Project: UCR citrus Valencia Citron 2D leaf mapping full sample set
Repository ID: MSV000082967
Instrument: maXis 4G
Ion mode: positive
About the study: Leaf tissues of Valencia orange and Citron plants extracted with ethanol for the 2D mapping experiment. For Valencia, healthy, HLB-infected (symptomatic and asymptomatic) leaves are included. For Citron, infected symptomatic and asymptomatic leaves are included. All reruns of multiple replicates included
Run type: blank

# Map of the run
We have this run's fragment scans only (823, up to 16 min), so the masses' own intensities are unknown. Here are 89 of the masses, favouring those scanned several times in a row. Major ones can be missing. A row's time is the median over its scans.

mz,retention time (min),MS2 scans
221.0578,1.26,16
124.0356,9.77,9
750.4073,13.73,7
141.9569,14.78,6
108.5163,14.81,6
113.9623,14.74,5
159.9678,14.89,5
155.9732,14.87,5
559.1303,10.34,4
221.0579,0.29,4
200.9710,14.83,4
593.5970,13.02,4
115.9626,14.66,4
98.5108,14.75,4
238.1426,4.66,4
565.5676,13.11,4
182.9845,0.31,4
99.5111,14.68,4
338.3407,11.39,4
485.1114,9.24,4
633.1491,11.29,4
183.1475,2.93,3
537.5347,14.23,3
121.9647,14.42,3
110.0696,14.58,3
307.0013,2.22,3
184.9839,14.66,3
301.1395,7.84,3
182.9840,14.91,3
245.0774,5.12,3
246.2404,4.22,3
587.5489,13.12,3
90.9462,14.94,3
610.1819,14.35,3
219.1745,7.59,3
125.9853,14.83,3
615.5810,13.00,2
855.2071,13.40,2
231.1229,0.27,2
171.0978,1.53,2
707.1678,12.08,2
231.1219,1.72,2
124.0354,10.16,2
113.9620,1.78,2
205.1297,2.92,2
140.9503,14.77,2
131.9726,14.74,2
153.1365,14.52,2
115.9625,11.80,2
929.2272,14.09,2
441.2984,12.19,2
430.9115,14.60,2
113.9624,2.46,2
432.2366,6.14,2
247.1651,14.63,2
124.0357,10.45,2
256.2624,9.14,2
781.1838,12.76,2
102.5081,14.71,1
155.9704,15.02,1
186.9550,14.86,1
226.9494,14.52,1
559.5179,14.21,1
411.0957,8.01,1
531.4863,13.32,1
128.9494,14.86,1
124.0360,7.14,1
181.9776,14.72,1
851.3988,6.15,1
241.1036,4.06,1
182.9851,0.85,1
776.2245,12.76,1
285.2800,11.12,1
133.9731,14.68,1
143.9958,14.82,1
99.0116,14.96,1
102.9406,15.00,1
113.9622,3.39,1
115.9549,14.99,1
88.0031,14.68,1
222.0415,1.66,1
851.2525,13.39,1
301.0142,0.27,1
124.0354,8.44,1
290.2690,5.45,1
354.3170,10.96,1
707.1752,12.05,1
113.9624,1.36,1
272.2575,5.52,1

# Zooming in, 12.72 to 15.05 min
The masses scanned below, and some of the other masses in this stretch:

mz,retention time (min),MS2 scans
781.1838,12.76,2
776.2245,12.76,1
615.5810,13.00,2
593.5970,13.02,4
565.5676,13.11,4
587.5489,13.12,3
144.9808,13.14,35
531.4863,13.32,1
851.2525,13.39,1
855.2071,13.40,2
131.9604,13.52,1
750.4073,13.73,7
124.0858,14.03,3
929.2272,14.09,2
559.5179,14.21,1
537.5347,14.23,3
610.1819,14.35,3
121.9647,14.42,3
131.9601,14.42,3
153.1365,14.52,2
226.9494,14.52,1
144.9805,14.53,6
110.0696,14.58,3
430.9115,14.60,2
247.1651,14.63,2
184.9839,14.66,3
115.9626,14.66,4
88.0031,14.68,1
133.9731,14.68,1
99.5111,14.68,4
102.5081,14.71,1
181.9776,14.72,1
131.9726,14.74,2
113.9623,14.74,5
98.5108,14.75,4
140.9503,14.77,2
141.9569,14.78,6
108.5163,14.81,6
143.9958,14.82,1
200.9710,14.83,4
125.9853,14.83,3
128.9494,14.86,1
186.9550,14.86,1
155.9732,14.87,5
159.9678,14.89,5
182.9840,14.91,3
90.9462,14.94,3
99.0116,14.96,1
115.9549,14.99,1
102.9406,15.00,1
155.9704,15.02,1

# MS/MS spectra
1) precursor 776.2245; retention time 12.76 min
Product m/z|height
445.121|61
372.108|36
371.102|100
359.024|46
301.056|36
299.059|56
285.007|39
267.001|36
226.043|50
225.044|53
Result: Reads as siloxane background ion. A better scan would help confirm this. (p = 0.85)

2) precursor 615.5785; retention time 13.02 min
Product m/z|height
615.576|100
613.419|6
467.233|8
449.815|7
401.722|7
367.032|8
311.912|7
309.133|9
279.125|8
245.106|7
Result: Ion formula probably C38H76N2NaO2+. This ion alone may not settle the call.

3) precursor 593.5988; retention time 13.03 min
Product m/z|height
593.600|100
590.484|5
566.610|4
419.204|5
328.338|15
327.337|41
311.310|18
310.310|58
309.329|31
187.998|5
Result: Ion C38H77N2O2+, likely [M+H]+ of C38H76N2O2; structure open. A better scan would help confirm this. (p = 0.75).
Annotated peaks: 310.310: C20H40NO+ | 327.337: C20H43N2O+ | 593.600: C38H77N2O2+ (precursor)
Ranked candidates for C38H76N2O2 [M+H]+: CCCCCCCCCCCCCCCCCC(=O)NCCNC(=O)CCCCCCCCCCCCCCCCC 0.40 | CC(C)CCCCCCCCCCCCCCC(=O)NCCNC(=O)CCCCCCCCCCCCCCC(C)C 0.05 | other 0.55

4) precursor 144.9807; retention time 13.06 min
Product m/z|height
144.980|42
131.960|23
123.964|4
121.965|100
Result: Reads as inorganic or metal-containing ion. A better scan would help confirm this. (p = 0.77)

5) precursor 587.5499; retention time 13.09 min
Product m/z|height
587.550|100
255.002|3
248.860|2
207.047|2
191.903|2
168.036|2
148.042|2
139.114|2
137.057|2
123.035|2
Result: Ion formula probably C36H72N2NaO2+. This ion alone may not settle the call.

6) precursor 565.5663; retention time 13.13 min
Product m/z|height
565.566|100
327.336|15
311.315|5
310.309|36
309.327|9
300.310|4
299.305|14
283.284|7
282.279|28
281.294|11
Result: Likely N-[2-(hexadecanoylamino)ethyl]octadecanamide, CCCCCCCCCCCCCCCCCC(=O)NCCNC(=O)CCCCCCCCCCCCCCC or a close isomer (C36H72N2O2, [M+H]+). (p = 0.73). Likely class: Fatty Acyls.
Annotated peaks: 281.294: C18H37N2+ | 282.279: C18H36NO+ | 299.305: C18H39N2O+ | 309.327: C20H41N2+ | 310.309: C20H40NO+ | 327.336: C20H43N2O+ | 565.566: C36H73N2O2+ (precursor)

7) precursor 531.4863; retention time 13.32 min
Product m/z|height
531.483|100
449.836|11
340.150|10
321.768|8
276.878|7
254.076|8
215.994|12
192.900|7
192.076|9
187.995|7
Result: Ion formula probably C32H64N2NaO2+. This ion alone may not settle the call.

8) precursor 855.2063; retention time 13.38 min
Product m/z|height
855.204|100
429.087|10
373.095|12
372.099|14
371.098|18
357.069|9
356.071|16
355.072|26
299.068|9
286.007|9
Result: Ion formula probably C42H40NaO18+. A better scan would help confirm this. (p = 0.75).
Annotated peaks: 371.098: C16H19O10+ | 855.204: C42H40NaO18+ (precursor)

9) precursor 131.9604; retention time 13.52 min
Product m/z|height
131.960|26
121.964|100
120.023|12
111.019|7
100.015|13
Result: Reads as inorganic or metal-containing ion. (p = 0.80)

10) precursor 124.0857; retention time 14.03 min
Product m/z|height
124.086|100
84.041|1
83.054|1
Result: Ion formula probably C6H10N3+. A better scan would help confirm this.

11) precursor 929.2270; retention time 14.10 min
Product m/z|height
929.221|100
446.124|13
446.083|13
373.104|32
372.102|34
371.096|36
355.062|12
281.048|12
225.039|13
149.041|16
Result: Reads as siloxane background ion. A better scan would help confirm this. (p = 0.93)

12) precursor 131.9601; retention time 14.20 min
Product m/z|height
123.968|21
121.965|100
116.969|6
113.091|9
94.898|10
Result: Reads as inorganic or metal-containing ion. (p = 0.80)

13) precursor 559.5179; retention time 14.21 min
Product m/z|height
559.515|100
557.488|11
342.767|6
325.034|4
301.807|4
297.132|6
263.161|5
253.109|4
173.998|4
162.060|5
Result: Composition C34H68N2NaO2+; not identified further. This ion alone may not settle the call.

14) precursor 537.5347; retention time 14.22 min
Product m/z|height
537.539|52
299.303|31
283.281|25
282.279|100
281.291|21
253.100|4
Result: [M+H]+ of C34H68N2O2; a weak lead is N-[2-(hexadecanoylamino)ethyl]hexadecanamide, CCCCCCCCCCCCCCCC(=O)NCCNC(=O)CCCCCCCCCCCCCCC or something close to it. (p = 0.59). Likely class: Fatty Acyls. A better scan would help confirm this.
Annotated peaks: 282.279: C18H36NO+ | 299.303: C18H39N2O+ | 537.539: C34H69N2O2+ (precursor)

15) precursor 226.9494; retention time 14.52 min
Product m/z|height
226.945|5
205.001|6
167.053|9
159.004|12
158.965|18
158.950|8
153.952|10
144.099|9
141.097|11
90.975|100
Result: Reads as salt cluster ion. A better scan would help confirm this. (p = 0.95)

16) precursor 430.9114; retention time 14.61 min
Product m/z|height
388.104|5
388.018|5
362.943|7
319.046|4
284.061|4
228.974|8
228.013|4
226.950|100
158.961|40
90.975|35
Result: Reads as salt cluster ion. (p = 0.80)

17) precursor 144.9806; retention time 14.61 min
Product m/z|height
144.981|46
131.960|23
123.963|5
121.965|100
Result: Reads as inorganic or metal-containing ion. A better scan would help confirm this. (p = 0.64)

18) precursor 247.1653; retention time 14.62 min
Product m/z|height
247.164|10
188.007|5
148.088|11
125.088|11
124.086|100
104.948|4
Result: Composition C12H19N6+; not identified further. A better scan would help confirm this. (p = 0.96).
Annotated peaks: 124.086: C6H10N3+ | 148.088: C8H10N3+ loss of C4H9N3 | 247.164: C12H19N6+ (precursor)

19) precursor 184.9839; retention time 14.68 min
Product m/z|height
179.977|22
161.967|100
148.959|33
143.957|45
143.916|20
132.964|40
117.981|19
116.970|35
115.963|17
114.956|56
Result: Reads as inorganic or metal-containing ion. (p = 0.80)

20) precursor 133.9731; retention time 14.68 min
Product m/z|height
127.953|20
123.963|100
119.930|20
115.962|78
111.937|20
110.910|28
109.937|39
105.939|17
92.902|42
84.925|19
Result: Ion formula probably C3H4NOS2+. Some main peaks are unassigned, so the spectrum may be mixed.

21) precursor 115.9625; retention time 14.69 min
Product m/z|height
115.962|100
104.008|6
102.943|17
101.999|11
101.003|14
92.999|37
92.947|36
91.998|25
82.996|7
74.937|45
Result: Reads as inorganic or metal-containing ion. A better scan would help confirm this. (p = 0.77)

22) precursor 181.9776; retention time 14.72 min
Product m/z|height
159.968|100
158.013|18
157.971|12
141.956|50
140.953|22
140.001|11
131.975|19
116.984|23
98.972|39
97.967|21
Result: Reads as inorganic or metal-containing ion. A better scan would help confirm this. (p = 0.75)

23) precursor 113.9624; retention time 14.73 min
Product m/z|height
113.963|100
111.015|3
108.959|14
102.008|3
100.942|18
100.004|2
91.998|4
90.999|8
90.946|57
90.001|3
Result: Reads as iron adduct ion (FeC2H4NO+). A better scan would help confirm this. (p = 0.90)

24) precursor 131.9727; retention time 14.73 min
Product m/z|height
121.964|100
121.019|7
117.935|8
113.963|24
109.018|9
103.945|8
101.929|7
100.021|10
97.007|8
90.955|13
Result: Reads as iron adduct ion (FeC2H6NO2+). A better scan would help confirm this. (p = 0.93)

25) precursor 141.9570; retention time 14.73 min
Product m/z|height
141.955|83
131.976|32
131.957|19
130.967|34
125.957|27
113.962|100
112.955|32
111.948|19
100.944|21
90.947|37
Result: Reads as inorganic or metal-containing ion. A better scan would help confirm this. (p = 0.74)

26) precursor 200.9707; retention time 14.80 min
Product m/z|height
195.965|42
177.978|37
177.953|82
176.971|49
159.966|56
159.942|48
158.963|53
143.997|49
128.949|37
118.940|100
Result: Ion formula probably C9H3ClNaO2+. A better scan would help confirm this. Some main peaks are unassigned, so the spectrum may be mixed.

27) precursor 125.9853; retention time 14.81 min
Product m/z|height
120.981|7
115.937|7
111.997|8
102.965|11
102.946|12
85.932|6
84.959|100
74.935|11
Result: Reads as calcium adduct ion (CaC3H4NO2+). (p = 0.89)

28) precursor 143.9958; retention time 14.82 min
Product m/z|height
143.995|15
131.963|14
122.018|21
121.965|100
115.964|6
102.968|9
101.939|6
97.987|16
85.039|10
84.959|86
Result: Reads as inorganic or metal-containing ion. (p = 0.80)

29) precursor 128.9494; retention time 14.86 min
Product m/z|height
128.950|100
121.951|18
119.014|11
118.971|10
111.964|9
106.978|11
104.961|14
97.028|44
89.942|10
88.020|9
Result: Ion formula probably C2H3Cl2O2+. A better scan would help confirm this. Some main peaks are unassigned, so the spectrum may be mixed.

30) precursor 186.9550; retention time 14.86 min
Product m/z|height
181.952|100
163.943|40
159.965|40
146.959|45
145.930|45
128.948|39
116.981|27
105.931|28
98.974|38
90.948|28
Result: Reads as inorganic or metal-containing ion. A better scan would help confirm this. (p = 0.77)

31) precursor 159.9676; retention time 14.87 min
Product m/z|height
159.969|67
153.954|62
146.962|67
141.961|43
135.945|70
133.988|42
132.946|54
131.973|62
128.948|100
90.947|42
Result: Reads as inorganic or metal-containing ion. (p = 0.80)

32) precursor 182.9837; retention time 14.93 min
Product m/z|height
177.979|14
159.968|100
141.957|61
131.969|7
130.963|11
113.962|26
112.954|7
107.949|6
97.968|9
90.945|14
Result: Reads as inorganic or metal-containing ion. (p = 0.80)

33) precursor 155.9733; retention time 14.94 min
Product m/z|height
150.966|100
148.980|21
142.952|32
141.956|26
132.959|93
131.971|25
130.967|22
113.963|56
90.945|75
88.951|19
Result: Reads as inorganic or metal-containing ion. A better scan would help confirm this. (p = 0.78)

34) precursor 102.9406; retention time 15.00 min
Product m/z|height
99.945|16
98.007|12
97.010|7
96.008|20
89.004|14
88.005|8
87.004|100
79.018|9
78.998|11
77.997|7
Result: No confident formula. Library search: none.

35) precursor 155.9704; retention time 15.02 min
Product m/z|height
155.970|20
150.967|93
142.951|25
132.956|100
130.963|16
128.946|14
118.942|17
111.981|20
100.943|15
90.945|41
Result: Reads as inorganic or metal-containing ion. (p = 0.80)

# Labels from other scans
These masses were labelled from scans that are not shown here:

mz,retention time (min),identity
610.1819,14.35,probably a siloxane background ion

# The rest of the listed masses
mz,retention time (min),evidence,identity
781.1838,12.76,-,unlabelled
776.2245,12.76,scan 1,probably a siloxane background ion
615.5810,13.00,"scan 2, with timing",probably [M+Na]+ of the molecule that gives 593.5970 (C38H76N2O2)
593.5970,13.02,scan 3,probably C38H76N2O2 [M+H]+
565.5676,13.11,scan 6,"likely N-[2-(hexadecanoylamino)ethyl]octadecanamide or an isomer, C36H72N2O2 [M+H]+, usually a lab contaminant"
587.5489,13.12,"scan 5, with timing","probably [M+Na]+ of the molecule that gives 565.5676 (likely N-[2-(hexadecanoylamino)ethyl]octadecanamide or an isomer), usually a lab contaminant"
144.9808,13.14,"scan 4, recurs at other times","probably an inorganic or metal-containing ion (perhaps background, or a peak's tail)"
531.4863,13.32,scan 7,tentatively C32H64N2NaO2+
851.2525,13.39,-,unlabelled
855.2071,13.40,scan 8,tentatively C42H40NaO18+
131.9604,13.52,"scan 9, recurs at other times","probably an inorganic or metal-containing ion (perhaps background, or a peak's tail)"
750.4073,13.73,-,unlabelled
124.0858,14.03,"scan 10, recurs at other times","tentatively C6H10N3+ (perhaps background, or a peak's tail)"
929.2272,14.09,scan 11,probably a siloxane background ion
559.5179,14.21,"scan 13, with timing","probably [M+Na]+ of the molecule that gives 537.5347 (tentatively N-[2-(hexadecanoylamino)ethyl]hexadecanamide or an isomer), usually a lab contaminant"
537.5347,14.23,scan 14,"tentatively N-[2-(hexadecanoylamino)ethyl]hexadecanamide or an isomer, C34H68N2O2 [M+H]+, usually a lab contaminant"
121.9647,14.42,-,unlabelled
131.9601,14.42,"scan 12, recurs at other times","probably an inorganic or metal-containing ion (perhaps background, or a peak's tail)"
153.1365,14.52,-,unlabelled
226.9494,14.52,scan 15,probably a salt cluster ion
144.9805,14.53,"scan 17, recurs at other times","probably an inorganic or metal-containing ion (perhaps background, or a peak's tail)"
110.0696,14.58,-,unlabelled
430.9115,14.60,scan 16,probably a salt cluster ion
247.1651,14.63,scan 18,probably C12H19N6+
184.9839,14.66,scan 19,probably an inorganic or metal-containing ion
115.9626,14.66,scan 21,probably an inorganic or metal-containing ion
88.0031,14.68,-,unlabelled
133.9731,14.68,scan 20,tentatively C3H4NOS2+ (the spectrum may be mixed)
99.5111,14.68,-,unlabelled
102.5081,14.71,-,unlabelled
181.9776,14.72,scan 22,probably an inorganic or metal-containing ion
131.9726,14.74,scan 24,probably an iron adduct ion
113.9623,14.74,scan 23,probably an iron adduct ion
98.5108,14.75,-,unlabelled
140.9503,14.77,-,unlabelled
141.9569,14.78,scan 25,probably an inorganic or metal-containing ion
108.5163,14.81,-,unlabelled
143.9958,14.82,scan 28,probably an inorganic or metal-containing ion
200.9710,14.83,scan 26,tentatively C9H3ClNaO2+ (the spectrum may be mixed)
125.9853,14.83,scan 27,probably a calcium adduct ion
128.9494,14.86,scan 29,tentatively C2H3Cl2O2+ (the spectrum may be mixed)
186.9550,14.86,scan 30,probably an inorganic or metal-containing ion
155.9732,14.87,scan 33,probably an inorganic or metal-containing ion
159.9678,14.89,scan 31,probably an inorganic or metal-containing ion
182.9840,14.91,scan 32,probably an inorganic or metal-containing ion
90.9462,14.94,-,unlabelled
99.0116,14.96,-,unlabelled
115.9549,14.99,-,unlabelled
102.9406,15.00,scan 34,unlabelled
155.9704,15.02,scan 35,probably an inorganic or metal-containing ion

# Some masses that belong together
- At 13.02 min, 2 masses probably come from one molecule, C38H76N2O2: 593.5970 [M+H]+ and 615.5810 [M+Na]+.
- At 13.11 min, 2 masses probably come from one molecule, likely N-[2-(hexadecanoylamino)ethyl]octadecanamide or an isomer (C36H72N2O2), usually a lab contaminant: 565.5676 [M+H]+ and 587.5489 [M+Na]+.
- At 14.23 min, 2 masses probably come from one molecule, tentatively N-[2-(hexadecanoylamino)ethyl]hexadecanamide or an isomer (C34H68N2O2), usually a lab contaminant: 537.5347 [M+H]+ and 559.5179 [M+Na]+.